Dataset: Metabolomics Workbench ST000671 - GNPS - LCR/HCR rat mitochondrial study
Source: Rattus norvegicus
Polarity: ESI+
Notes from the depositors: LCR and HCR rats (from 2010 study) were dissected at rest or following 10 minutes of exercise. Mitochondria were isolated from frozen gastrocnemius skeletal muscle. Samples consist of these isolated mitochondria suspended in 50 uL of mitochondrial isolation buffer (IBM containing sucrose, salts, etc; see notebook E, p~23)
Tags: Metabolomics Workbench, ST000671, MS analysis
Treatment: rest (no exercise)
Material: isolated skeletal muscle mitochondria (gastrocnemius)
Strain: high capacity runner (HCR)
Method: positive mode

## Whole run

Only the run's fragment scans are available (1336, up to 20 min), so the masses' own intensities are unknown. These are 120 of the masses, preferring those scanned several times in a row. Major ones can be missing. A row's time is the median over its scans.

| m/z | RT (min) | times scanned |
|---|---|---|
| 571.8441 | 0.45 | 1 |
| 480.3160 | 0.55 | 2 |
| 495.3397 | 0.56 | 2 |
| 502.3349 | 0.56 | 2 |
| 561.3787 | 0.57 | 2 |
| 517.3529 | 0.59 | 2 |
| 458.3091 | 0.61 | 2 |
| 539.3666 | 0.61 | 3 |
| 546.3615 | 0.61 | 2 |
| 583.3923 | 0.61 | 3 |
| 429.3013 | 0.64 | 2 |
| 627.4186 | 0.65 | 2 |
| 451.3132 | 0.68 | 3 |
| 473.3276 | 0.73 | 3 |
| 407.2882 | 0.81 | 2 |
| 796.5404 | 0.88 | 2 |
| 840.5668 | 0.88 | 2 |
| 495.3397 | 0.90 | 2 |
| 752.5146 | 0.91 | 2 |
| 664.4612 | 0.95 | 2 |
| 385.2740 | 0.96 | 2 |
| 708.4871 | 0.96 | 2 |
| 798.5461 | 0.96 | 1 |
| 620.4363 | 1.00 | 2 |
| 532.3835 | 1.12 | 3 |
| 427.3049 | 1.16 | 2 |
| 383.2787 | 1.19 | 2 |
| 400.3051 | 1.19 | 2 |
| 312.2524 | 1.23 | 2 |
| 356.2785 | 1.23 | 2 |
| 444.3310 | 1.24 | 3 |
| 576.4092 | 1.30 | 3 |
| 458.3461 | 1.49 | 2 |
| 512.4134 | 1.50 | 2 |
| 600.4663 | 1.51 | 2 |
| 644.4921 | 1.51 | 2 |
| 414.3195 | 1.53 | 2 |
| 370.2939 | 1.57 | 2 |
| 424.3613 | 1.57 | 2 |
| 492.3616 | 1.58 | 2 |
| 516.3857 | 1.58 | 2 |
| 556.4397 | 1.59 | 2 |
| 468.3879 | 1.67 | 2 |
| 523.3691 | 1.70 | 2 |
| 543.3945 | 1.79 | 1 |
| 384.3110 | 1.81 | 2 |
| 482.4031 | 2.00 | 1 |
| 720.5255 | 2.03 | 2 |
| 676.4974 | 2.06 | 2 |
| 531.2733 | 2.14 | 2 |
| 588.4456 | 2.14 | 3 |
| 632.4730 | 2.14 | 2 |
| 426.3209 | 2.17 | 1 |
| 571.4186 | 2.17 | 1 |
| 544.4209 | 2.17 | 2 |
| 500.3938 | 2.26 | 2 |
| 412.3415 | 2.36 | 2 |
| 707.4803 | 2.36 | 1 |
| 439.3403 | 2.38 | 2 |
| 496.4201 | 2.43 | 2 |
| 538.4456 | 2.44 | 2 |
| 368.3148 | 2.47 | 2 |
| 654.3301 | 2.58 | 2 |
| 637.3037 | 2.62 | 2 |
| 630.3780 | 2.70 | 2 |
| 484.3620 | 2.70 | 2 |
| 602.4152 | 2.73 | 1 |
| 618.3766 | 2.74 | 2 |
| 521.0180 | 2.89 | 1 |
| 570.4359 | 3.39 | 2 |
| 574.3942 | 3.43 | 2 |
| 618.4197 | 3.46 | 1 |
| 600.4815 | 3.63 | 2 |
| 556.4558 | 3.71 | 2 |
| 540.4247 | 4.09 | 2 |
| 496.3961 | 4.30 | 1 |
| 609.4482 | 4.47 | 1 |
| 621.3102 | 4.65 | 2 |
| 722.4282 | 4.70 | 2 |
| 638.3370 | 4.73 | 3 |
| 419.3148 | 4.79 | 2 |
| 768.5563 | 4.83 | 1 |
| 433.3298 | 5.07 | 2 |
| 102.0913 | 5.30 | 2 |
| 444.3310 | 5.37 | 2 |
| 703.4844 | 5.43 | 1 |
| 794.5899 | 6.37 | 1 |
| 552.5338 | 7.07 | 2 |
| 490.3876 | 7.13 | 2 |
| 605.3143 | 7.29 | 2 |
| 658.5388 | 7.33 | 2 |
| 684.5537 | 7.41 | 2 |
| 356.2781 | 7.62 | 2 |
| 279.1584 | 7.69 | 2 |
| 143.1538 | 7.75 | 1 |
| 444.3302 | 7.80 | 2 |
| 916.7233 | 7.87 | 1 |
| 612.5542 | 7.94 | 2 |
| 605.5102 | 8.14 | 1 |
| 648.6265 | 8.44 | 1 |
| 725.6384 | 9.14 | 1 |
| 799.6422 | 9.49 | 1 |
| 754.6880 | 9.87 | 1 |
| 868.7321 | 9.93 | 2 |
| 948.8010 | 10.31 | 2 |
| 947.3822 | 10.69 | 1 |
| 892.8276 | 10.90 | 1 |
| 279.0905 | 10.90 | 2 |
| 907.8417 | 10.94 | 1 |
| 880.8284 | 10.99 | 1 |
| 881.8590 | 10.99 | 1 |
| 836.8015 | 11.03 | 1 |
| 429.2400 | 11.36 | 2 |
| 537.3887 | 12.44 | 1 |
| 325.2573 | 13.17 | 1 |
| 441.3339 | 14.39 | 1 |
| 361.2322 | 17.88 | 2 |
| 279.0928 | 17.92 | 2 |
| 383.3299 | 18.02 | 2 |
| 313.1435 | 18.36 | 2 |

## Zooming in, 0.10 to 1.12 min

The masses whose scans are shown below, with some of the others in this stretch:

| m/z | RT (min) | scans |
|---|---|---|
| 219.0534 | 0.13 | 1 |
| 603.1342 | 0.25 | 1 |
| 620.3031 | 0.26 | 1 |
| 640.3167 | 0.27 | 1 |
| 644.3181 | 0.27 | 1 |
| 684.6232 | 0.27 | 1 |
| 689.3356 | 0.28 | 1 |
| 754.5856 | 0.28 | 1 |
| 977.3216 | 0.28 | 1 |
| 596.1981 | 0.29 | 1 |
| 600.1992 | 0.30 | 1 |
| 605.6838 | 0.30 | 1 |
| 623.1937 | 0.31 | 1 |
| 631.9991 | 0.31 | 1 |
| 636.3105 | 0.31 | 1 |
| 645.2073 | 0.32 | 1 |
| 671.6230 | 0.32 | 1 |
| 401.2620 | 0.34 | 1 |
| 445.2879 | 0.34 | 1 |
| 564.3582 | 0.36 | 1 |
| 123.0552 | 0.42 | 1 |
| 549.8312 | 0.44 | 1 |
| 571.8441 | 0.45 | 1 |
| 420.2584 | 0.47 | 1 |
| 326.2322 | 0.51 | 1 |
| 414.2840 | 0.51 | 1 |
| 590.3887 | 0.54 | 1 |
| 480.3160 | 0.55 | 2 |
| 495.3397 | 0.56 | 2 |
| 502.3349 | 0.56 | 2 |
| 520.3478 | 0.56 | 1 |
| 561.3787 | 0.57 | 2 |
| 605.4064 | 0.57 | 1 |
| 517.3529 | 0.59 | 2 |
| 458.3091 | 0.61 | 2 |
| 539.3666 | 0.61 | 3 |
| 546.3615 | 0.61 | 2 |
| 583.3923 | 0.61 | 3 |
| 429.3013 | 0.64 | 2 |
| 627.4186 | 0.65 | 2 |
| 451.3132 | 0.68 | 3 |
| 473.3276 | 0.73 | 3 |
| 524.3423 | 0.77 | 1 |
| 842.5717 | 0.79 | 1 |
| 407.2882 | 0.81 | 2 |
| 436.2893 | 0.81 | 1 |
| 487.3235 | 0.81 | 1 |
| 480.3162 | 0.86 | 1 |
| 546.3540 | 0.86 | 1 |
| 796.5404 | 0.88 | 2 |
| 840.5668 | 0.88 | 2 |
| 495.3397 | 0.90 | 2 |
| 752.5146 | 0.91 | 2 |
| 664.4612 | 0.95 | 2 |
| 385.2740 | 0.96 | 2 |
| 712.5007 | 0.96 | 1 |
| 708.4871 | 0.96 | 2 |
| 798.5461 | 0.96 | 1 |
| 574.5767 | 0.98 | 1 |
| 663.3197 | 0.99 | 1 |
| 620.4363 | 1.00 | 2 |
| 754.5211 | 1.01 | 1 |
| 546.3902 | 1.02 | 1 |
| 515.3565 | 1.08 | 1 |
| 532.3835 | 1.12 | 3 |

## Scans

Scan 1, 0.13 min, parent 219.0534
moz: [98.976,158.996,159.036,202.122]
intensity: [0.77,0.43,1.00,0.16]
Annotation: Likely metal adduct ion.

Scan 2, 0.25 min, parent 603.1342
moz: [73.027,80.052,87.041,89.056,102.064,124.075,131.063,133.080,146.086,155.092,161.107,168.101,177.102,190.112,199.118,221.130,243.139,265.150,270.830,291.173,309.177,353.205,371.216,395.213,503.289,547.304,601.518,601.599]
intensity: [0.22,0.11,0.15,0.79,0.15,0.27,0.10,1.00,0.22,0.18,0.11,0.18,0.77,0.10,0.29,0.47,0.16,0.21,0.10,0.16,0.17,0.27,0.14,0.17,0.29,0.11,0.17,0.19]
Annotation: Small ions: 161.107 C10H13N2+, 155.092 C6H11N4O+.

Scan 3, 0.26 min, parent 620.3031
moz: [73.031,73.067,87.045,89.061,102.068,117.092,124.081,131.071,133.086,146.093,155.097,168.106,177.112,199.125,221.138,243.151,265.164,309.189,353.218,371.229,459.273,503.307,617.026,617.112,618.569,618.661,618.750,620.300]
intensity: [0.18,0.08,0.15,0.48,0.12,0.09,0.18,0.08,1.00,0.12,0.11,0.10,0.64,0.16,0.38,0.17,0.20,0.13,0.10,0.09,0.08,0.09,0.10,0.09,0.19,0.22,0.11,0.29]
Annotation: Small ions: 131.071 C6H11O3+, 89.061 C4H9O2+.

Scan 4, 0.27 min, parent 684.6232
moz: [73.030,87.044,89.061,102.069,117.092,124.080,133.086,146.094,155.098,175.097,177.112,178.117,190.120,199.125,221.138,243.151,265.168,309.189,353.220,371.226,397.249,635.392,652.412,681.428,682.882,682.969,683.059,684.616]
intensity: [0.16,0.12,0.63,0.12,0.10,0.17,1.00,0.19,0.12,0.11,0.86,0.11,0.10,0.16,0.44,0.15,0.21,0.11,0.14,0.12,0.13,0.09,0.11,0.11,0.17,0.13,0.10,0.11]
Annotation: Small ions: 133.086 C6H13O3+, 87.044 C4H7O2+.

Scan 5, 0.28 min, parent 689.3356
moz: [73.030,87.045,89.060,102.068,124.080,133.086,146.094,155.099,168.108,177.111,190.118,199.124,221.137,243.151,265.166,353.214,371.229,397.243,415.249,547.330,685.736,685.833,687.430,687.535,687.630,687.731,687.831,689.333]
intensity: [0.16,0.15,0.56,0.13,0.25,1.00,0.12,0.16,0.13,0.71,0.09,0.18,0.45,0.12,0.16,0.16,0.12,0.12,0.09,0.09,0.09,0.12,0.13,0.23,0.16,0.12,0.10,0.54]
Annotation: Small ions: 133.086 C6H13O3+, 89.060 C4H9O2+.

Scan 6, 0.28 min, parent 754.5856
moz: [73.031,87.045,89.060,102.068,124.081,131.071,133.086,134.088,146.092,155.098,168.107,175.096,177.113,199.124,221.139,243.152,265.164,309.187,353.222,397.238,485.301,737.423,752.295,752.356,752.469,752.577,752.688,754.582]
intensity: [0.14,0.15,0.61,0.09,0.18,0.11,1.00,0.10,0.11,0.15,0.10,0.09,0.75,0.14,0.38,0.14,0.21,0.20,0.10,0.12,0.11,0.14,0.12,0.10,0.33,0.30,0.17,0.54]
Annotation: Small ions: 133.086 C6H13O3+, 89.060 C4H9O2+, 87.045 C4H7O2+.

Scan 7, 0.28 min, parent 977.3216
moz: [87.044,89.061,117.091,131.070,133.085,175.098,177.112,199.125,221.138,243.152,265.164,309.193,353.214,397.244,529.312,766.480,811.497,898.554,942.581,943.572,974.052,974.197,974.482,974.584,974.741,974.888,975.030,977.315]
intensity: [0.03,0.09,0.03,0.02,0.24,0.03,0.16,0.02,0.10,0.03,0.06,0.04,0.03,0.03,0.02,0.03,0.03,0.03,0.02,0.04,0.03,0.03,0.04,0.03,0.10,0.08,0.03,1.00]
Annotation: Small ions: 117.091 C6H13O2+, 87.044 C4H7O2+.

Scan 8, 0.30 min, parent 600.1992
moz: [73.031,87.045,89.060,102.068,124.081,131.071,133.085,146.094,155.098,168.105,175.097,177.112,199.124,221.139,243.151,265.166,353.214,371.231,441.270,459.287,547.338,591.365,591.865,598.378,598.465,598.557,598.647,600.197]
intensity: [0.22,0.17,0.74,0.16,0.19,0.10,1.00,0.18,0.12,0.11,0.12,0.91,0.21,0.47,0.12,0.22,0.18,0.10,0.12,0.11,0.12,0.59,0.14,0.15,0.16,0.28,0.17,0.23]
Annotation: Small ions: 131.071 C6H11O3+, 89.060 C4H9O2+, 87.045 C4H7O2+.

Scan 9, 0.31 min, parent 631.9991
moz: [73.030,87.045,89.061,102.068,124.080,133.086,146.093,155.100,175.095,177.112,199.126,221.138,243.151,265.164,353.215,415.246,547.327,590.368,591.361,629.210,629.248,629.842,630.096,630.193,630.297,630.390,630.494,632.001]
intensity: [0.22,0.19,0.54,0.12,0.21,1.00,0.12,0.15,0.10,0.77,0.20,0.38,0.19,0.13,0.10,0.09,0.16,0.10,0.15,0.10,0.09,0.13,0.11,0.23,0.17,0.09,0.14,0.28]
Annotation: Small ions: 133.086 C6H13O3+, 89.061 C4H9O2+.

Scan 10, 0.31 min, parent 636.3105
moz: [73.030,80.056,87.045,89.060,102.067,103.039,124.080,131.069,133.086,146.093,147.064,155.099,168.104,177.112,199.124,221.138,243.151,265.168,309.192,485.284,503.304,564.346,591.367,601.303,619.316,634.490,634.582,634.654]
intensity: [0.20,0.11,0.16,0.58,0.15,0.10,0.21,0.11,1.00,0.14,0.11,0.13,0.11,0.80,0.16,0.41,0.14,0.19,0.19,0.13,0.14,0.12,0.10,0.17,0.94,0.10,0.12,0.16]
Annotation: Small ions: 133.086 C6H13O3+, 103.039 C4H7O3+, 89.060 C4H9O2+.

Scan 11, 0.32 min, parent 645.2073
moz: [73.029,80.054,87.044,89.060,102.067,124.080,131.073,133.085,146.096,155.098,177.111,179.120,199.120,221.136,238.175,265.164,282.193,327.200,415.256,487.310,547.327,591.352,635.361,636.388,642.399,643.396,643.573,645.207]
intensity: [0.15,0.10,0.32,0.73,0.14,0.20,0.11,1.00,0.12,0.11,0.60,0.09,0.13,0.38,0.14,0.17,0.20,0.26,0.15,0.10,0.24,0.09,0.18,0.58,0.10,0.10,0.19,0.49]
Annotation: Small ions: 146.096 C10H12N+, 89.060 C4H9O2+, 87.044 C4H7O2+, 73.029 C3H5O2+.

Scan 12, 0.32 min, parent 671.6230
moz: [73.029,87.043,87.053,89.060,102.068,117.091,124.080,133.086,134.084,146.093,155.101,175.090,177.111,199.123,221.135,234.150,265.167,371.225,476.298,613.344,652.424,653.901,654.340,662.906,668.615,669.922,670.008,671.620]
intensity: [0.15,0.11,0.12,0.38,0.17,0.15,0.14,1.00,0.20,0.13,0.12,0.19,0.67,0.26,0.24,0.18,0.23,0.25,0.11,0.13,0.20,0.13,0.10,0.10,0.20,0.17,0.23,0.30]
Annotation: Small ions: 89.060 C4H9O2+, 73.029 C3H5O2+.

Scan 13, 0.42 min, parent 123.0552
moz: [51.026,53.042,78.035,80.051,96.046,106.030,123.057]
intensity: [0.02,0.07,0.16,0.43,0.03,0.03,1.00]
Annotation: Best ion formula, uncertain: C6H7N2O+. The call may need more than this one scan.

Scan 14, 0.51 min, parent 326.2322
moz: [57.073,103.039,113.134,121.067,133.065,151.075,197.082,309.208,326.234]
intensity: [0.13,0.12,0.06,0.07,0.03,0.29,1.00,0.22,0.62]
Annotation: C18H32NO4+; most likely C18H28O4 as [M+NH4]+. No structure assigned.
Peak assignments:
- 103.039 = C4H7O3+
- 151.075 = C9H11O2+
- 197.082 = C10H13O4+
- 326.234 = C18H32NO4+ (precursor)
Chance of each structure for C18H28O4 [M+NH4]+:
- CC(C)(C)CC(C)(C)c1ccc(OCCOCC(=O)O)cc1, p=0.48
- 2-[2-[4-(2-methylheptan-2-yl)phenoxy]ethoxy]acetic acid, CCCCCC(C)(C)c1ccc(OCCOCC(=O)O)cc1, p=0.03
- none of these, p=0.49

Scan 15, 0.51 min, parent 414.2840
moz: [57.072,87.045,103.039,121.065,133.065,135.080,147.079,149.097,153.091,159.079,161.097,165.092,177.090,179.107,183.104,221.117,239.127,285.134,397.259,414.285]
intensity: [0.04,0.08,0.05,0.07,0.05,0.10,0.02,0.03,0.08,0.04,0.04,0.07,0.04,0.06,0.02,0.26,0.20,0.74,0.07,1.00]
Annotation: Composition C22H40NO6+; not identified further.
Peak assignments:
- 103.039 = C4H7O3+
- 121.065 = C8H9O+
- 133.065 = C9H9O+
- 135.080 = C9H11O+
- 149.097 = C10H13O+
- 153.091 = C9H13O2+
- 161.097 = C11H13O+
- 165.092 = C10H13O2+
- 177.090 = C11H13O2+
- 179.107 = C11H15O2+
- 221.117 = C13H17O3+
- 239.127 = C13H19O4+
- 285.134 = C14H21O6+
- 397.259 = C22H37O6+ loss of NH3
- 414.285 = C22H40NO6+ (precursor)

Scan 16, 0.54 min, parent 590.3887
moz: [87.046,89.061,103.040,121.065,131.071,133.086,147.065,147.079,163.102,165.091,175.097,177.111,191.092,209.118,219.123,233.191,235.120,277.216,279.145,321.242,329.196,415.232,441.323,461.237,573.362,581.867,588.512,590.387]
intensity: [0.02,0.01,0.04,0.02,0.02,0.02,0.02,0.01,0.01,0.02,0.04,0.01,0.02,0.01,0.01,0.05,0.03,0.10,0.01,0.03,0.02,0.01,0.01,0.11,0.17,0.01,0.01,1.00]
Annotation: C30H56NO10+; most likely C30H52O10 as [M+NH4]+. No structure assigned. Class: Benzene and substituted derivatives.
Peak assignments:
- 103.040 = C4H7O3+
- 121.065 = C8H9O+
- 131.071 = C6H11O3+
- 133.086 = C6H13O3+
- 147.065 = C6H11O4+
- 165.091 = C10H13O2+
- 175.097 = C8H15O4+
- 191.092 = C8H15O5+
- 209.118 = C12H17O3+
- 219.123 = C10H19O5+
- 233.191 = C16H25O+
- 235.120 = C13H17NO3+•
- 277.216 = C18H29O2+
- 279.145 = C12H23O7+
- 321.242 = C20H33O3+
- 329.196 = C17H29O6+
- 415.232 = C21H35O8+
- 441.323 = C25H45O6+
- 461.237 = C22H37O10+
- 573.362 = C30H53O10+ loss of NH3
- 590.387 = C30H56NO10+ (precursor)
Chance of each structure for C30H52O10 [M+NH4]+:
- CC(C)(C)CC(C)(C)c1ccc(OCCOCCOCCOCCOCCOCCOCCOCC(=O)O)cc1 (in silico), p=0.21
- CCCCCCCCc1ccc(OCCOCCOCCOCCOCCOCCOCCOCC(=O)O)cc1, p=0.05
- none of these, p=0.74

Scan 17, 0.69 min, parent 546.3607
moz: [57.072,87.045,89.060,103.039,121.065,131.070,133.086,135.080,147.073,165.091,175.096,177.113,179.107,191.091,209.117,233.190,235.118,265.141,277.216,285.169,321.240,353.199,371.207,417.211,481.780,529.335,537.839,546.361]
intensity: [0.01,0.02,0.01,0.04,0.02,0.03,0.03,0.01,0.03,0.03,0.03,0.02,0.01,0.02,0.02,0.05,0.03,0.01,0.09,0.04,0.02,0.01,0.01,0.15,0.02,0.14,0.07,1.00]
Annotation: Tentative formulas, best first: C26H53NNaO9+, score 0.18. Neutral losses: NH3 to 529.335. Small ions: 133.086 C6H13O3+, 121.065 C8H9O+, 103.039 C4H7O3+, 89.060 C4H9O2+.

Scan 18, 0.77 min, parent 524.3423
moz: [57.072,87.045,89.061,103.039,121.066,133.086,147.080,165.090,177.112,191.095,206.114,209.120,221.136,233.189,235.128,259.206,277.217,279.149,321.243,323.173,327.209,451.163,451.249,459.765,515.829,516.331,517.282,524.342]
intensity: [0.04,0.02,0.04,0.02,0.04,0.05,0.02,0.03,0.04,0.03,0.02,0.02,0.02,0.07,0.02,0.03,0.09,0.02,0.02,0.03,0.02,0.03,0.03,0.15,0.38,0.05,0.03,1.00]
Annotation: Small ions: 133.086 C6H13O3+, 121.066 C8H9O+, 87.045 C4H7O2+.

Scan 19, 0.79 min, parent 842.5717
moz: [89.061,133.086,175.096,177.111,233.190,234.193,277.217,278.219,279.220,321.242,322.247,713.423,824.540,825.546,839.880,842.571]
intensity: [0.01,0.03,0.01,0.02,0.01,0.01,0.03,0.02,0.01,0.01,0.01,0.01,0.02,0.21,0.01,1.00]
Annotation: Best ion formula, uncertain: C42H82NO15+. What was isolated is the M+2 isotope of that ion.

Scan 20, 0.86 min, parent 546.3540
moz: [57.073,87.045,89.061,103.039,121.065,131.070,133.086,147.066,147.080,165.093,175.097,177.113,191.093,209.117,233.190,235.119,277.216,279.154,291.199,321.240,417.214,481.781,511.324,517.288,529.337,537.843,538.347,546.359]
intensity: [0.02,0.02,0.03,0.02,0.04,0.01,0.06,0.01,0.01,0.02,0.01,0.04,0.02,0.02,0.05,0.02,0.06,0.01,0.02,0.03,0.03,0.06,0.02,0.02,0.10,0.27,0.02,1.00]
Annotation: Small ions: 103.039 C4H7O3+, 87.045 C4H7O2+.

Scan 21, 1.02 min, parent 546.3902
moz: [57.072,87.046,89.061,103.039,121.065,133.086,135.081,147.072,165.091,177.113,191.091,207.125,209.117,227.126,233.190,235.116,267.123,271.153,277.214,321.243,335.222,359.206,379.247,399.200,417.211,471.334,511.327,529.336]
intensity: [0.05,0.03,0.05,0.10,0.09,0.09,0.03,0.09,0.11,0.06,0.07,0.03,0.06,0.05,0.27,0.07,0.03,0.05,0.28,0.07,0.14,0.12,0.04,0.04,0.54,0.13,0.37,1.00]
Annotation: Small ions: 133.086 C6H13O3+, 103.039 C4H7O3+, 89.061 C4H9O2+.

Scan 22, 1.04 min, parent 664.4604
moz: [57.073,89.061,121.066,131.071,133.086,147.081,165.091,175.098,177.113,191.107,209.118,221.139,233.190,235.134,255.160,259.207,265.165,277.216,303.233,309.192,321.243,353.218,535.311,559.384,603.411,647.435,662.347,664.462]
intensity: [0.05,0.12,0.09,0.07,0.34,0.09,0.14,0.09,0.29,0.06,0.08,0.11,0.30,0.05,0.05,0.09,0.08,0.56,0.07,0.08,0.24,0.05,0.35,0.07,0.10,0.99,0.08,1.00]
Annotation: C34H66NO11+; most likely C34H62O11 as [M+NH4]+. No structure assigned. Class: Benzene and substituted derivatives.
Peak assignments:
- 121.066 = C8H9O+
- 131.071 = C6H11O3+
- 133.086 = C6H13O3+
- 147.081 = C10H11O+
- 165.091 = C10H13O2+
- 175.098 = C8H15O4+
- 177.113 = C8H17O4+
- 191.107 = C12H15O2+
- 209.118 = C12H17O3+
- 221.139 = C10H21O5+
- 233.190 = C16H25O+
- 235.134 = C14H19O3+
- 255.160 = C14H23O4+
- 259.207 = C18H27O+
- 265.165 = C12H25O6+
- 277.216 = C18H29O2+
- 303.233 = C20H31O2+
- 309.192 = C14H29O7+
- 321.243 = C20H33O3+
- 353.218 = C16H33O8+
- 535.311 = C26H47O11+
- 559.384 = C30H55O9+
- 603.411 = C32H59O10+ loss of C2H7NO
- 647.435 = C34H63O11+ loss of NH3
- 664.462 = C34H66NO11+ (precursor)
Chance of each structure for C34H62O11 [M+NH4]+:
- Oxtoxynol-10, CC(C)(C)CC(C)(C)c1ccc(OCCOCCOCCOCCOCCOCCOCCOCCOCCOCCO)cc1, p=0.48
- none of these, p=0.52

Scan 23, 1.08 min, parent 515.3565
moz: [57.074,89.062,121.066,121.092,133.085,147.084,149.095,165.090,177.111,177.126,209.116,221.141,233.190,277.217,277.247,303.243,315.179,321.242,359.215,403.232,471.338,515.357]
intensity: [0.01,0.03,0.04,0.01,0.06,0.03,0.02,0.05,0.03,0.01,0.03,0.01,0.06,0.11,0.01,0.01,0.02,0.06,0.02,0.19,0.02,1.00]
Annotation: Composition C28H51O8+; not identified further. This ion alone may not settle the call.
Peak assignments:
- 149.095 = C10H13O+
- 233.190 = C16H25O+
- 277.217 = C18H29O2+
- 315.179 = C16H27O6+
- 321.242 = C20H33O3+
- 403.232 = C20H35O8+
- 515.357 = C28H51O8+ (precursor)

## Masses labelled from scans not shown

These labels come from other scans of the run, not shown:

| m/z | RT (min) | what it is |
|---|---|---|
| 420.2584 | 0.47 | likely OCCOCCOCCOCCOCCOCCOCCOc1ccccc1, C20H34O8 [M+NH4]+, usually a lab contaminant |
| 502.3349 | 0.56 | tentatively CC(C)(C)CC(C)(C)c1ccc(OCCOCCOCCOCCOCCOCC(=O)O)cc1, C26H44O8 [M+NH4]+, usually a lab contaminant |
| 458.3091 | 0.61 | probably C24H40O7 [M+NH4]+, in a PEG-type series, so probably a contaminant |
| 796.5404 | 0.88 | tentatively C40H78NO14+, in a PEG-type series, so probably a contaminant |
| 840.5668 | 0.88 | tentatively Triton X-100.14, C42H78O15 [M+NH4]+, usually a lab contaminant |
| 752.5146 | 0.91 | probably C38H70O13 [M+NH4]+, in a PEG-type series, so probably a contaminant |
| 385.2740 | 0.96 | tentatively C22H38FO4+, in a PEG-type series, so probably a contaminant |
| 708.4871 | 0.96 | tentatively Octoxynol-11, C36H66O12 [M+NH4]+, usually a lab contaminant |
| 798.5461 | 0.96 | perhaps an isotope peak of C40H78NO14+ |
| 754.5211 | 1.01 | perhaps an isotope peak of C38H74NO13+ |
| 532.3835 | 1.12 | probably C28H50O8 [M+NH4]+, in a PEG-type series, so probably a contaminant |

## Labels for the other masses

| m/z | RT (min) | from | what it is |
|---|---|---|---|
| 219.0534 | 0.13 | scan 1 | probably a metal adduct ion |
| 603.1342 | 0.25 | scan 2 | not assigned |
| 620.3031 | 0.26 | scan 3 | not assigned |
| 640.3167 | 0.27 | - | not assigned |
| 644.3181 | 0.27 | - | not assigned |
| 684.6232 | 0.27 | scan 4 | not assigned |
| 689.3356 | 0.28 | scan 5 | not assigned |
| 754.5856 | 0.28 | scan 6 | not assigned |
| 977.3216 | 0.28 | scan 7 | not assigned |
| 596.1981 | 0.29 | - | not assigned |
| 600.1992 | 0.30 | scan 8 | not assigned |
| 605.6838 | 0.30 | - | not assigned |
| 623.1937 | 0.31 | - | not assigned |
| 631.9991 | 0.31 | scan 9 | not assigned |
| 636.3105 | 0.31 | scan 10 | not assigned |
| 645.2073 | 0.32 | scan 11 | not assigned |
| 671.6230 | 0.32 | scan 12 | not assigned |
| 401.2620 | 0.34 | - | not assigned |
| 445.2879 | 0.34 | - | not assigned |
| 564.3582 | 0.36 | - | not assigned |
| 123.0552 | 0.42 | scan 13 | tentatively C6H7N2O+ |
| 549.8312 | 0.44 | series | probably an ethoxylated polymer, in a series with steps of C2H4O |
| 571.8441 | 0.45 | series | probably an ethoxylated polymer, in a series with steps of C2H4O |
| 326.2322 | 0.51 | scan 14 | probably C18H28O4 [M+NH4]+, in a PEG-type series, so probably a contaminant |
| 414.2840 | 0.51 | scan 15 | C22H40NO6+, in a PEG-type series, so probably a contaminant |
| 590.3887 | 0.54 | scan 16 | probably C30H52O10 [M+NH4]+, in a PEG-type series, so probably a contaminant |
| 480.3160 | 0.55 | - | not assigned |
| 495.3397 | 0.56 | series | probably an ethoxylated polymer, in a series with steps of C2H4O |
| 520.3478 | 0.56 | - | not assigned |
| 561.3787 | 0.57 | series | probably an ethoxylated polymer, in a series with steps of C2H4O |
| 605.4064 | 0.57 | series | probably an ethoxylated polymer, in a series with steps of C2H4O |
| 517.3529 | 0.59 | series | probably an ethoxylated polymer, in a series with steps of C2H4O |
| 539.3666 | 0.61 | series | probably an ethoxylated polymer, in a series with steps of C2H4O |
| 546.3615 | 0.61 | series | probably an ethoxylated polymer, in a series with steps of C2H4O |
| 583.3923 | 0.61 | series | probably an ethoxylated polymer, in a series with steps of C2H4O |
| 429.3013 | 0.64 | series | probably an ethoxylated polymer, in a series with steps of C2H4O |
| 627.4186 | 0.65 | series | probably an ethoxylated polymer, in a series with steps of C2H4O |
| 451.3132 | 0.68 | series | probably an ethoxylated polymer, in a series with steps of C2H4O |
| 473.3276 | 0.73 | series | probably an ethoxylated polymer, in a series with steps of C2H4O |
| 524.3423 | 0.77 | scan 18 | not assigned |
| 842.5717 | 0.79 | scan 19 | perhaps an isotope peak of C42H82NO15+ |
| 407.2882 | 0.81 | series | probably an ethoxylated polymer, in a series with steps of C2H4O |
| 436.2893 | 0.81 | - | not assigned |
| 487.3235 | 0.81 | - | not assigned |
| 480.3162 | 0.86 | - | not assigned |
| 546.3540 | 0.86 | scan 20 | not assigned |
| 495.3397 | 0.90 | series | probably an ethoxylated polymer, in a series with steps of C2H4O |
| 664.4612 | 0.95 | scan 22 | probably C34H62O11 [M+NH4]+, in a PEG-type series, so probably a contaminant |
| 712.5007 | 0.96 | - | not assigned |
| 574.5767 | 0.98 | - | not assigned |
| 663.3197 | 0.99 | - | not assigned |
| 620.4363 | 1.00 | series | probably an ethoxylated polymer, in a series with steps of C2H4O |
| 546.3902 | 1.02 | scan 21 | not assigned |
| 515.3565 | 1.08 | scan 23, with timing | probably [M+H]+ of the molecule that gives 532.3835 (C28H50O8), in a PEG-type series, so probably a contaminant |

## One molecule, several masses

- At 1.12 min, 2 masses probably come from one molecule, C28H50O8, in a PEG-type series, so probably a contaminant: 532.3835 [M+NH4]+ and 515.3565 [M+H]+.